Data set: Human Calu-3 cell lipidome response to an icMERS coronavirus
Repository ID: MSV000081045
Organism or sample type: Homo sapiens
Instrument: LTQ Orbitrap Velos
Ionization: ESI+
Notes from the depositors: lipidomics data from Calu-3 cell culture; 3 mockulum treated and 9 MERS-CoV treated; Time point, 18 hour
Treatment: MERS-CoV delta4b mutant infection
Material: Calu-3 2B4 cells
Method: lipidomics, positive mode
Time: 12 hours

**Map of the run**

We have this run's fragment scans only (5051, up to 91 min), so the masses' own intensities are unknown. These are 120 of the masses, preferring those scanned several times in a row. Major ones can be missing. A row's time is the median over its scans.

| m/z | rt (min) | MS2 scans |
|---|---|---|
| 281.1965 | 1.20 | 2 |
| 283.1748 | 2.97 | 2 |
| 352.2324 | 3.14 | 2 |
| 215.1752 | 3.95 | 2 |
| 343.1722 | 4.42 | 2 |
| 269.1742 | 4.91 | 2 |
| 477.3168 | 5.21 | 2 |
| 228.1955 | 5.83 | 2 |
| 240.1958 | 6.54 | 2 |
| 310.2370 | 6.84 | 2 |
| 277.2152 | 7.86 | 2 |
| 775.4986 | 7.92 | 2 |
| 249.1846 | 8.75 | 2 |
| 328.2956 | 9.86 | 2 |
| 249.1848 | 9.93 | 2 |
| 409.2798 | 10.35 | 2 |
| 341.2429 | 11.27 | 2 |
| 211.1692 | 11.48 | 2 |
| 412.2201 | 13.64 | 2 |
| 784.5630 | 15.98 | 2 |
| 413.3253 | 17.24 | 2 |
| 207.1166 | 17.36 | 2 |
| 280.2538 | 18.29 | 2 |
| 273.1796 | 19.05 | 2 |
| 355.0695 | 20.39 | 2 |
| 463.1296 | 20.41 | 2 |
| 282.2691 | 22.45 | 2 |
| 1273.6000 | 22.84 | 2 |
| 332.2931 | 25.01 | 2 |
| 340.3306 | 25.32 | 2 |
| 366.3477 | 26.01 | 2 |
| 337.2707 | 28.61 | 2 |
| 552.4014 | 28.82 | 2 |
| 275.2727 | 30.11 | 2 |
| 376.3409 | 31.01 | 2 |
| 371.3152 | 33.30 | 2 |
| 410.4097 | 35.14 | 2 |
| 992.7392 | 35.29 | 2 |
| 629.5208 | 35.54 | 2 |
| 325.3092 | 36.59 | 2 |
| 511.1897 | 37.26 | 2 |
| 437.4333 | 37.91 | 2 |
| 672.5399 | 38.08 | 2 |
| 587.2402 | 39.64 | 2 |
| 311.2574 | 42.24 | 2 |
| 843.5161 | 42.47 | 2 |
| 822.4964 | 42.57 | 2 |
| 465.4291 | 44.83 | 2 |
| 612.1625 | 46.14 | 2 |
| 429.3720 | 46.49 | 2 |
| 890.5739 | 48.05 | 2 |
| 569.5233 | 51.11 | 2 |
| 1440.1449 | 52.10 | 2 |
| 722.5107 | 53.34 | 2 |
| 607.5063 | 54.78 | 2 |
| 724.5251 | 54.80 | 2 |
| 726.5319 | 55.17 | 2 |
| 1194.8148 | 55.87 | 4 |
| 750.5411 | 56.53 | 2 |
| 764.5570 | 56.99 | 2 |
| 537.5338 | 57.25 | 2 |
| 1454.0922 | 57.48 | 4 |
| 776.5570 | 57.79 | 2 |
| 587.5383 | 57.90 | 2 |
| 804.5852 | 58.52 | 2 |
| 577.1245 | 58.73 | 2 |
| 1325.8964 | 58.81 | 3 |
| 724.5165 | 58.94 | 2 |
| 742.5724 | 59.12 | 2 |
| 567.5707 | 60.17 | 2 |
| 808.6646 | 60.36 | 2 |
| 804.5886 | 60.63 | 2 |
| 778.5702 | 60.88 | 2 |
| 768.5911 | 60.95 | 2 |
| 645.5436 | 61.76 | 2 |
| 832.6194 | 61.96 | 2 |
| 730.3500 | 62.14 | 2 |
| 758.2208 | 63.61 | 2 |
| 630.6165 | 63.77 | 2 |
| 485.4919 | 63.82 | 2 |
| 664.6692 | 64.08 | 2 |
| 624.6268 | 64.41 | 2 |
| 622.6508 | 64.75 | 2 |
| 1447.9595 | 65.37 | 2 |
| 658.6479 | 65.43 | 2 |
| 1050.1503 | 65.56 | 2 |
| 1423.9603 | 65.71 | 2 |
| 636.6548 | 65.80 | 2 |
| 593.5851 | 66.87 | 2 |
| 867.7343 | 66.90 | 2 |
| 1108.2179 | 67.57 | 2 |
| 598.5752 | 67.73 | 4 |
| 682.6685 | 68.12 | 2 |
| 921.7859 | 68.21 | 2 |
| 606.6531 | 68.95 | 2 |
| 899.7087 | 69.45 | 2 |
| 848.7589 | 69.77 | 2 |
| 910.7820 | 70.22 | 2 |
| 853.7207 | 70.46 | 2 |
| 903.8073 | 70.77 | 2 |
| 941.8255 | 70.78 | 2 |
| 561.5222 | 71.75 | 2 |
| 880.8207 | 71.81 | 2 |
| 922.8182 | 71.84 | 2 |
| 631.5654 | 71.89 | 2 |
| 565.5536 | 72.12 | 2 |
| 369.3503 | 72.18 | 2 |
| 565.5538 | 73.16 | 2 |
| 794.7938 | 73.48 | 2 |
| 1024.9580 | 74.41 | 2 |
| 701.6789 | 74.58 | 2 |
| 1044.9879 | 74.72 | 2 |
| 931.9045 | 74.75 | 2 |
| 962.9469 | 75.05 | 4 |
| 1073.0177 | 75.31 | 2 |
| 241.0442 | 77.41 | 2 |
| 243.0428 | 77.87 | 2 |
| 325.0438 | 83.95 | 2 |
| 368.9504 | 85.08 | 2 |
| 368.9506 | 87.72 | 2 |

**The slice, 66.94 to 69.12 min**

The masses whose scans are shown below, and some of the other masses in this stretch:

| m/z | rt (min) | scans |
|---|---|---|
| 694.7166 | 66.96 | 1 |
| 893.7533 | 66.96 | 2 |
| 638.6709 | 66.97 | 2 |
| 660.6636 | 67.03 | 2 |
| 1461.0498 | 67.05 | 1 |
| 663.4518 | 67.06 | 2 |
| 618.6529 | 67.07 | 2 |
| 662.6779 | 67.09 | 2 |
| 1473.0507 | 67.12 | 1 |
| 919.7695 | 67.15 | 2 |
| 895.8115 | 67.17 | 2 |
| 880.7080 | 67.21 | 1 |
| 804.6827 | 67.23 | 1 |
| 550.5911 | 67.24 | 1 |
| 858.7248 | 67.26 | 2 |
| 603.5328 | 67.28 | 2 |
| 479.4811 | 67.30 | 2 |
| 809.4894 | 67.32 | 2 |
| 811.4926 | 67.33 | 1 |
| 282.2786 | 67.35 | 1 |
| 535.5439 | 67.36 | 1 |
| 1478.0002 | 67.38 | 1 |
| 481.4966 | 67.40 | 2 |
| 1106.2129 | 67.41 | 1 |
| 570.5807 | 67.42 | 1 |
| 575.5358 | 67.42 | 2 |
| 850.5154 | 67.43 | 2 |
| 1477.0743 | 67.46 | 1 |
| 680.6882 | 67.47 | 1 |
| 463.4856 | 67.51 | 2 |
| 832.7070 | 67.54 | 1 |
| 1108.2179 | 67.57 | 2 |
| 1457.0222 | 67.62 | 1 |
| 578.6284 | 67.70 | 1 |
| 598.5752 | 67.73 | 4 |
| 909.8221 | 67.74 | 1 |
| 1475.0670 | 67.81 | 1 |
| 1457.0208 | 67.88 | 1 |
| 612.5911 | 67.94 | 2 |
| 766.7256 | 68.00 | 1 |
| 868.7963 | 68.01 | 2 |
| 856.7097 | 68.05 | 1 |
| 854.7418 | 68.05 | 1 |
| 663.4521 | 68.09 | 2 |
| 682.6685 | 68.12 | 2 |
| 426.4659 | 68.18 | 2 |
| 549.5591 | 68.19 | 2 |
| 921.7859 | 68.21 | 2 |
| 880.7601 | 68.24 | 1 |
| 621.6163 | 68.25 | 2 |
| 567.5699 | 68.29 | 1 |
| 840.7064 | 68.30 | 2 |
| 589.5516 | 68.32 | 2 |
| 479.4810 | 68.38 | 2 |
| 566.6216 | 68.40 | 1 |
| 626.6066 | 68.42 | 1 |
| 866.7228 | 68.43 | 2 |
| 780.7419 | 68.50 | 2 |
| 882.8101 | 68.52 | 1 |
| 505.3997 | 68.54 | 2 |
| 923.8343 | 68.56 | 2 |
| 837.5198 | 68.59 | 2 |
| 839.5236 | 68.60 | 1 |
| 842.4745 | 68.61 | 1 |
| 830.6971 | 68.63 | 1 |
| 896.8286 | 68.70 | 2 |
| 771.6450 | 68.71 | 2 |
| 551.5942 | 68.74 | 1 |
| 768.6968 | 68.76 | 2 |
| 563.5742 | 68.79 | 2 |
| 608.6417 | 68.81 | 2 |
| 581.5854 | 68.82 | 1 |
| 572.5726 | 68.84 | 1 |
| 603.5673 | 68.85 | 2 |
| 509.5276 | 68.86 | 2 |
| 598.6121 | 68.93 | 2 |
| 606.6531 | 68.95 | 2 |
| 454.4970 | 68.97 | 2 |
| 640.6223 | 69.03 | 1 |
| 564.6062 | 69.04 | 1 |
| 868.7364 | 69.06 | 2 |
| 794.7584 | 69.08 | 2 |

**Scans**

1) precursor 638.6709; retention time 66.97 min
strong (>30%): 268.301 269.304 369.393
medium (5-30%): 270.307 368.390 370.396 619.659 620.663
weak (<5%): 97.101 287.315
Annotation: Composition C42H86NO2+; not identified further. What was isolated is the M+2 isotope of that ion.

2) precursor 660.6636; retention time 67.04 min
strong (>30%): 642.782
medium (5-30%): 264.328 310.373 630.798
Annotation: Tentative composition C44H86NO2+. A better scan would help confirm this.

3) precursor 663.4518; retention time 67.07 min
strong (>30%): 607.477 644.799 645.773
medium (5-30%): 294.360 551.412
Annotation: Tentative composition C42H64O4P+. A better scan would help confirm this.

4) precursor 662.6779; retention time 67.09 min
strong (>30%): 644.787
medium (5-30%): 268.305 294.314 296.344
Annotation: Composition C44H88NO2+; not identified further. A better scan would help confirm this. Much of the strong signal is not assigned to this ion.

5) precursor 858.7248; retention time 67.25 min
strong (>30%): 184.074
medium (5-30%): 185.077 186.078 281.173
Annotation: ether phosphatidylcholine; PC O-42:1; C50H100NO7P; [M+H]+.
Fragment ions: 184.074 = C5H15NO4P+

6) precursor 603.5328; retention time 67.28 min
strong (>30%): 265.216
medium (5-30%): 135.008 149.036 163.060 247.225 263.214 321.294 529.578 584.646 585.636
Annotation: Tentative composition C39H71O4+.
Fragment ions: 265.216 = C17H29O2+

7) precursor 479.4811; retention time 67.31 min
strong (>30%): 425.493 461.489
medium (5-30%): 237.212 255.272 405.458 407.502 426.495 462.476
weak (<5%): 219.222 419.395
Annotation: Tentative composition C32H63O2+. A better scan would help confirm this. Much of the strong signal is not assigned to this ion.

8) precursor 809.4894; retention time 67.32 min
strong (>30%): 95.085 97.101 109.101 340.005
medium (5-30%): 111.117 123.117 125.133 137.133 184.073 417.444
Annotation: Fragments with one fitting formula: 137.133 C10H17+, 125.133 C9H17+, 123.117 C9H15+, 111.117 C8H15+, 109.101 C8H13+, 97.101 C7H13+, 95.085 C7H11+. No confident formula. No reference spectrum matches.

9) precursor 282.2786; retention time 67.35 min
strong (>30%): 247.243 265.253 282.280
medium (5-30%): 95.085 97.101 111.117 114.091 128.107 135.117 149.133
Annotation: FA 18:1 amide, C18H35NO, [M+H]+ (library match).
Fragment ions: 95.085 = C7H11+ | 97.101 = C7H13+ | 111.117 = C8H15+ | 114.091 = C6H12NO+ | 128.107 = C7H14NO+ | 135.117 = C10H15+ | 149.133 = C11H17+ | 247.243 = C18H31+ (H2O + NH3 lost) | 265.253 = C18H33O+ (NH3 lost) | 282.280 = precursor

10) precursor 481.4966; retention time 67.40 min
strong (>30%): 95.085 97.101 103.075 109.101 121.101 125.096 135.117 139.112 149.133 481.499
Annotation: [M+H]+ of C32H64O2; a weak lead is Methyl hentriacontanoate, CCCCCCCCCCCCCCCCCCCCCCCCCCCCCCC(=O)OC or something close to it.
Fragment ions: 95.085 = C7H11+ | 97.101 = C7H13+ | 103.075 = C5H11O2+ | 109.101 = C8H13+ | 121.101 = C9H13+ | 125.096 = C8H13O+ | 135.117 = C10H15+ | 139.112 = C9H15O+ | 149.133 = C11H17+ | 481.499 = precursor
Chance of each structure for C32H64O2 [M+H]+: Methyl hentriacontanoate, CCCCCCCCCCCCCCCCCCCCCCCCCCCCCCC(=O)OC, p=21% | ethyl triacontanoate, CCCCCCCCCCCCCCCCCCCCCCCCCCCCCC(=O)OCC, p=5% | hexyl hexacosanoate, CCCCCCCCCCCCCCCCCCCCCCCCCC(=O)OCCCCCC, p=4% | not listed, p=70%

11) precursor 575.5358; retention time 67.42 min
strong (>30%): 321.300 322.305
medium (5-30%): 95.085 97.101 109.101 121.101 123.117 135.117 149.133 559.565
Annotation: Fragments with one fitting formula: 149.133 C11H17+, 135.117 C10H15+, 123.117 C9H15+, 121.101 C9H13+, 109.101 C8H13+, 97.101 C7H13+, 95.085 C7H11+. No confident formula. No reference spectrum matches.

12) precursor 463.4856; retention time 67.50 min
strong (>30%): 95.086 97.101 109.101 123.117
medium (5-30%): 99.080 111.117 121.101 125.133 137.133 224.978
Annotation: Tentative composition C32H63O+.
Fragment ions: 95.086 = C7H11+ | 97.101 = C7H13+ | 99.080 = C6H11O+ | 109.101 = C8H13+ | 111.117 = C8H15+ | 121.101 = C9H13+ | 123.117 = C9H15+ | 125.133 = C9H17+ | 137.133 = C10H17+
Chance of each structure for C32H62O [M+H]+: dotriacont-23-en-2-one, CCCCCCCCC=CCCCCCCCCCCCCCCCCCCCCC(C)=O, p=10% | not listed, p=90%

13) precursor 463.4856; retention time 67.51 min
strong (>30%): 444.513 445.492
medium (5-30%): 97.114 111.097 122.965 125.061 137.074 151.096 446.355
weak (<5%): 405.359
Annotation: Tentative composition C32H63O+. Another ion of the same compound would help confirm this. Much of the strong signal is not assigned to this ion.

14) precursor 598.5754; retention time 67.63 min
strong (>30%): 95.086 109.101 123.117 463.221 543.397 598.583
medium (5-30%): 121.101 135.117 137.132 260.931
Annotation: Fragments with one fitting formula: 137.132 C10H17+, 135.117 C10H15+, 123.117 C9H15+, 121.101 C9H13+, 109.101 C8H13+, 95.086 C7H11+. No confident formula. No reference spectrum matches.

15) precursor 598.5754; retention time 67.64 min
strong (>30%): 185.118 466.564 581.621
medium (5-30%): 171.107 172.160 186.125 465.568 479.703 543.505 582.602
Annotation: Tentative composition C37H76NO4+.

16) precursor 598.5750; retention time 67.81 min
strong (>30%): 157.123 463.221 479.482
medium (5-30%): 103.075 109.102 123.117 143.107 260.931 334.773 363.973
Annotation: Tentative composition C37H76NO4+.
Fragment ions: 103.075 = C5H11O2+ | 109.102 = C8H13+ | 123.117 = C9H15+ | 143.107 = C8H15O2+ | 157.123 = C9H17O2+ | 479.482 = C32H63O2+

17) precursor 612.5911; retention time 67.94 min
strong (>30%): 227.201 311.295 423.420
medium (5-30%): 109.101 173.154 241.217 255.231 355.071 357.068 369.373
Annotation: Likely formula C38H74O4 ([M+NH4]+, ion C38H78NO4+).
Fragment ions: 109.101 = C8H13+ | 173.154 = C10H21O2+ | 227.201 = C14H27O2+ | 241.217 = C15H29O2+ | 311.295 = C20H39O2+ | 369.373 = C24H49O2+ | 423.420 = C28H55O2+

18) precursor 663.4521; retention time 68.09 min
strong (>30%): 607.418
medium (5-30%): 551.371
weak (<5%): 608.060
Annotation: Composition C42H64O4P+; not identified further. A better scan would help confirm this. Much of the strong signal is not assigned to this ion.

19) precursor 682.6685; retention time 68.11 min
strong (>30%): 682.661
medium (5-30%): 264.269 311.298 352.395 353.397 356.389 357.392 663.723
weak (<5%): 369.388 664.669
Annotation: Tentative composition C43H88NO4+.

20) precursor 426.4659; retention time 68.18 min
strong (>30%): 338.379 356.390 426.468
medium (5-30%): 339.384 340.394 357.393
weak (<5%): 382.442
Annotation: Composition C28H60NO+; not identified further. Class: Organonitrogen compounds.
Fragment ions: 338.379 = C23H48N+ (C5H12O lost) | 340.394 = C23H50N+ (C5H10O lost) | 356.390 = C23H50NO+ (C5H10 lost) | 382.442 = C26H56N+ (C2H4O lost) | 426.468 = precursor

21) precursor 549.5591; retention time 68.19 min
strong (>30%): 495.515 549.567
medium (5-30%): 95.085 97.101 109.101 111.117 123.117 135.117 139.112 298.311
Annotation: Tentative composition C37H73O2+. A better scan would help confirm this.
Fragment ions: 95.085 = C7H11+ | 97.101 = C7H13+ | 109.101 = C8H13+ | 111.117 = C8H15+ | 123.117 = C9H15+ | 135.117 = C10H15+ | 139.112 = C9H15O+ | 495.515 = C33H67O2+ (C4H6 lost) | 549.567 = precursor

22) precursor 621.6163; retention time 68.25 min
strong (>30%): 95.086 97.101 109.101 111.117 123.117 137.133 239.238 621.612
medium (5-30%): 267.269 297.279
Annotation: Candidate ion formulas, none certain: C41H81O3+ 0.85. If right, neutral C41H80O3, [M+H]+. Under C41H81O3+: assigned ions: 297.279 C19H37O2+, 267.269 C18H35O+, 239.238 C16H31O+, 137.133 C10H17+, 123.117 C9H15+, 111.117 C8H15+, 109.101 C8H13+, 97.101 C7H13+, 95.086 C7H11+. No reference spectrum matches.

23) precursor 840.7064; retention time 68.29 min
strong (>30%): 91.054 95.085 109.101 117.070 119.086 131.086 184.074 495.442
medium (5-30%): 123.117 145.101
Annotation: Lipid: TG 50:6 (C53H90O6, [M+NH4]+).
Fragment ions: 91.054 = C7H7+ | 95.085 = C7H11+ | 109.101 = C8H13+ | 117.070 = C9H9+ | 119.086 = C9H11+ | 123.117 = C9H15+ | 131.086 = C10H11+ | 145.101 = C11H13+ | 495.442 = C31H59O4+

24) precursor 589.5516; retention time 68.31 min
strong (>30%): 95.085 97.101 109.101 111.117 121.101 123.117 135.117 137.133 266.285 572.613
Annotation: Fragments with one fitting formula: 137.133 C10H17+, 135.117 C10H15+, 123.117 C9H15+, 121.101 C9H13+, 111.117 C8H15+, 109.101 C8H13+, 97.101 C7H13+, 95.085 C7H11+. Candidate ion formulas, none certain: C34H73N2O5+ 0.13. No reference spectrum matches.

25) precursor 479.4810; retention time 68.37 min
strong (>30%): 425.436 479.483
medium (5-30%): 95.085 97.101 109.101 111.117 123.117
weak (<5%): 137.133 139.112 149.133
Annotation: Tentative composition C32H63O2+.
Fragment ions: 95.085 = C7H11+ | 97.101 = C7H13+ | 109.101 = C8H13+ | 111.117 = C8H15+ | 123.117 = C9H15+ | 137.133 = C10H17+ | 139.112 = C9H15O+ | 149.133 = C11H17+ | 425.436 = C28H57O2+ (C4H6 lost) | 479.483 = precursor

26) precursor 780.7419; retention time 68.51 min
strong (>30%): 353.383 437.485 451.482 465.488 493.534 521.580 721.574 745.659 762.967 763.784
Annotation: Tentative composition C49H98NO5+. Much of the strong signal is not assigned to this ion.

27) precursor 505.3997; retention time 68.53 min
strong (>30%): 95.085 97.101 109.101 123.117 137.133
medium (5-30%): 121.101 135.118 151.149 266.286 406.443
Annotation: Tentative composition C30H53N2O4+. A better scan would help confirm this.
Fragment ions: 95.085 = C7H11+ | 97.101 = C7H13+ | 109.101 = C8H13+ | 121.101 = C9H13+ | 123.117 = C9H15+ | 135.118 = C10H15+ | 137.133 = C10H17+ | 151.149 = C11H19+ | 266.286 = C18H36N+

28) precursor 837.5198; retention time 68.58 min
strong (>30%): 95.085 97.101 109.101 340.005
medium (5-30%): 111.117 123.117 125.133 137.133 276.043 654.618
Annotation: Fragments with one fitting formula: 137.133 C10H17+, 125.133 C9H17+, 123.117 C9H15+, 111.117 C8H15+, 109.101 C8H13+, 97.101 C7H13+, 95.085 C7H11+. No confident formula. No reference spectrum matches.

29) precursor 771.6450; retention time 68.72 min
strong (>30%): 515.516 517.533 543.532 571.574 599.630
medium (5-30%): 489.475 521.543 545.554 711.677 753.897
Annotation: Composition C47H88NaO6+; not identified further. A better scan would help confirm this.

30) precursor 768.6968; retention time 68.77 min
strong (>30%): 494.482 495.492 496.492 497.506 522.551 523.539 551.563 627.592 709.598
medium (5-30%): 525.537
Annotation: Tentative composition C47H92NO6+. What was isolated is the M+2 isotope of that ion.

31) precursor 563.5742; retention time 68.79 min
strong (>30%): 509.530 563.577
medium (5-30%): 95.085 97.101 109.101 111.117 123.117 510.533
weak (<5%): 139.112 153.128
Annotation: Tentative composition C38H75O2+. A better scan would help confirm this.
Fragment ions: 95.085 = C7H11+ | 97.101 = C7H13+ | 109.101 = C8H13+ | 111.117 = C8H15+ | 123.117 = C9H15+ | 139.112 = C9H15O+ | 153.128 = C10H17O+ | 509.530 = C34H69O2+ (C4H6 lost) | 563.577 = precursor

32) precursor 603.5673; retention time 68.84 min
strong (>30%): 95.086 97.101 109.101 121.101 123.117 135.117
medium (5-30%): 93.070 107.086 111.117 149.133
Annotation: Fragments with one fitting formula: 149.133 C11H17+, 135.117 C10H15+, 123.117 C9H15+, 121.101 C9H13+, 111.117 C8H15+, 109.101 C8H13+, 107.086 C8H11+, 97.101 C7H13+, 95.086 C7H11+, 93.070 C7H9+. Candidate ion formulas, none certain: C40H75O3+ 0.47; C35H75N2O5+ 0.08. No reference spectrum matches. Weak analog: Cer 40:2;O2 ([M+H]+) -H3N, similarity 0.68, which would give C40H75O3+.

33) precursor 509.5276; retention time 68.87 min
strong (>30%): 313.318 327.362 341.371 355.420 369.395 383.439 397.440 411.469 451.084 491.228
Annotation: Tentative composition C34H69O2+. Much of the strong signal is not assigned to this ion.

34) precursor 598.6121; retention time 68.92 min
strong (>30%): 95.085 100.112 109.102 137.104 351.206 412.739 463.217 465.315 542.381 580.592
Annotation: Tentative composition C38H80NO3+. A better scan would help confirm this.

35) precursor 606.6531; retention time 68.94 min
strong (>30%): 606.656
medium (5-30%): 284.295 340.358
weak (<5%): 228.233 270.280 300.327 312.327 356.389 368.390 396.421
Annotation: Candidate ion formulas, none certain: C41H84NO+ 0.89. Under C41H84NO+: assigned product ions: 396.421 C26H54NO+, 368.390 C24H50NO+, 356.389 C23H50NO+, 340.358 C22H46NO+, 312.327 C20H42NO+, 300.327 C19H42NO+, 284.295 C18H38NO+, 270.280 C17H36NO+, 228.233 C14H30NO+. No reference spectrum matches.

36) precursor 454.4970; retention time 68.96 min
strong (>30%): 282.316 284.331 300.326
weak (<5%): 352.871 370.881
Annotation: Likely formula C30H64NO ([M]+, ion C30H64NO+).
Fragment ions: 282.316 = C19H40N+ | 284.331 = C19H42N+ | 300.326 = C19H42NO+

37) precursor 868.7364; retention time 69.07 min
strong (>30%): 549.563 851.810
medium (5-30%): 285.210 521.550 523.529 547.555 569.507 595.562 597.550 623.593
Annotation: Tentative composition C55H98NO6+.

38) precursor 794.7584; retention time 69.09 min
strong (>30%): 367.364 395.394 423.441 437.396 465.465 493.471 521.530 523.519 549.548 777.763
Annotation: Tentative composition C50H100NO5+.

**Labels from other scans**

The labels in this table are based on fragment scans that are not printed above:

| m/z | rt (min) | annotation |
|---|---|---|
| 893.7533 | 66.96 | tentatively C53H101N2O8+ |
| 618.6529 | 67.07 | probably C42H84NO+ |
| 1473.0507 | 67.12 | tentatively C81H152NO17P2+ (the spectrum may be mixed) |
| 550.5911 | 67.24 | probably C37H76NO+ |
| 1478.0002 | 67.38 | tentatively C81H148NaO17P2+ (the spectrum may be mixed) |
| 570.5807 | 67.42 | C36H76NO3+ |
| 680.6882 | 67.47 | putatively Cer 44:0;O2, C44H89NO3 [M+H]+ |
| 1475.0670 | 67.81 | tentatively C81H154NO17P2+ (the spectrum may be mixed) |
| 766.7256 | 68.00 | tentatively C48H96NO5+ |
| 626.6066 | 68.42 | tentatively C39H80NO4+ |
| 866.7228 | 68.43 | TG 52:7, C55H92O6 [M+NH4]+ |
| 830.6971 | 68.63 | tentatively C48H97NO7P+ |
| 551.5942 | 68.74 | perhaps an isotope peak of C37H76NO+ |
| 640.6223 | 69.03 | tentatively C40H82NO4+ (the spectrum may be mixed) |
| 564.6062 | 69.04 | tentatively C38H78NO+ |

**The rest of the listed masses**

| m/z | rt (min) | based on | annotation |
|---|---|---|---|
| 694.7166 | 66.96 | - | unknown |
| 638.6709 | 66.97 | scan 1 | perhaps an isotope peak of C42H86NO2+ |
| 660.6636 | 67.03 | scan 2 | tentatively C44H86NO2+ |
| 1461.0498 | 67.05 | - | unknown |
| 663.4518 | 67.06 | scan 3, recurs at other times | tentatively C42H64O4P+ (perhaps background, or a peak's tail) |
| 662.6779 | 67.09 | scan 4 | probably C44H88NO2+ (the spectrum may be mixed) |
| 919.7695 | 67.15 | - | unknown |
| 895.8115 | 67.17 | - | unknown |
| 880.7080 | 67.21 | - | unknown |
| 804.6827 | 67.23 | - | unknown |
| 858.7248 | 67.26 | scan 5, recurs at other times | PC O-42:1, C50H100NO7P [M+H]+ (perhaps background, or a peak's tail) |
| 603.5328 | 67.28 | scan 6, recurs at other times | tentatively C39H71O4+ (perhaps background, or a peak's tail) |
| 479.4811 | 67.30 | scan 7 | tentatively C32H63O2+ (the spectrum may be mixed) |
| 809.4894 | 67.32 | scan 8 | unknown |
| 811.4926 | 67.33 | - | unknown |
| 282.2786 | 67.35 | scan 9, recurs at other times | putatively FA 18:1 amide, C18H35NO [M+H]+, usually a lab contaminant (perhaps background, or a peak's tail) |
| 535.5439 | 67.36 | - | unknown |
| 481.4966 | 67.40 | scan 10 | tentatively Methyl hentriacontanoate or an isomer, C32H64O2 [M+H]+ |
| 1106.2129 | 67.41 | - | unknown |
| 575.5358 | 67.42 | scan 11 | unknown |
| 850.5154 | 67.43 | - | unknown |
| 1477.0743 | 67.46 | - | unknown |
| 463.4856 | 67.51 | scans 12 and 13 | tentatively C32H63O+ |
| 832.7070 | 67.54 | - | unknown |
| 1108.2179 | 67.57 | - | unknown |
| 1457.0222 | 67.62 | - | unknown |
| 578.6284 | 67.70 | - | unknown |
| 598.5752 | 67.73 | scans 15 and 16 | tentatively C37H76NO4+ |
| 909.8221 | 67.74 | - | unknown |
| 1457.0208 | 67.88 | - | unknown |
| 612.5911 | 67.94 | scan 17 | probably C38H74O4 [M+NH4]+ |
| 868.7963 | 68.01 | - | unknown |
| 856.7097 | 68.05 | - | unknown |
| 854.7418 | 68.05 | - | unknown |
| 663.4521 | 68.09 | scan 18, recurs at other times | probably C42H64O4P+ (the spectrum may be mixed) (perhaps background, or a peak's tail) |
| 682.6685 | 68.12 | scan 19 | tentatively C43H88NO4+ |
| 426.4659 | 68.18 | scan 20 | C28H60NO+ |
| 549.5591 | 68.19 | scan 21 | tentatively C37H73O2+ |
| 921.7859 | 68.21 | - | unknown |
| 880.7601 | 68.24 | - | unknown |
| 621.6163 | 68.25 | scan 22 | unknown |
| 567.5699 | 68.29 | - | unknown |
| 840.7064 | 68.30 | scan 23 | TG 50:6, C53H90O6 [M+NH4]+ |
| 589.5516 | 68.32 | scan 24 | unknown |
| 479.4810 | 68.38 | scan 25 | tentatively C32H63O2+ |
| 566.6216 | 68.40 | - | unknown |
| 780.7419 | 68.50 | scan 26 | tentatively C49H98NO5+ (the spectrum may be mixed) |
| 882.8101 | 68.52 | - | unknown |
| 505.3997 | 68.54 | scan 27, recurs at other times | tentatively C30H53N2O4+ (perhaps background, or a peak's tail) |
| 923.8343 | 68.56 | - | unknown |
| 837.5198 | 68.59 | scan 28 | unknown |
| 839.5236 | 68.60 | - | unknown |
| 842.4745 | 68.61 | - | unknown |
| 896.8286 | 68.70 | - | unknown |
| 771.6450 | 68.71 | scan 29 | probably C47H88NaO6+ |
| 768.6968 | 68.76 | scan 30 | perhaps an isotope peak of C47H92NO6+ |
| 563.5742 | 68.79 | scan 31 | tentatively C38H75O2+ |
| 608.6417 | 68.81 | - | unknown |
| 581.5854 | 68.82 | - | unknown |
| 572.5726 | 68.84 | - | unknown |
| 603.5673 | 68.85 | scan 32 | unknown |
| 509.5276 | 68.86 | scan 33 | tentatively C34H69O2+ (the spectrum may be mixed) |
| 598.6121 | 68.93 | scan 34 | tentatively C38H80NO3+ |
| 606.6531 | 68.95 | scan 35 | unknown |
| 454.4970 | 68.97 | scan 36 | probably C30H64NO [M]+ |
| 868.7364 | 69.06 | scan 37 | tentatively C55H98NO6+ |
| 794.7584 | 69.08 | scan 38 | tentatively C50H100NO5+ |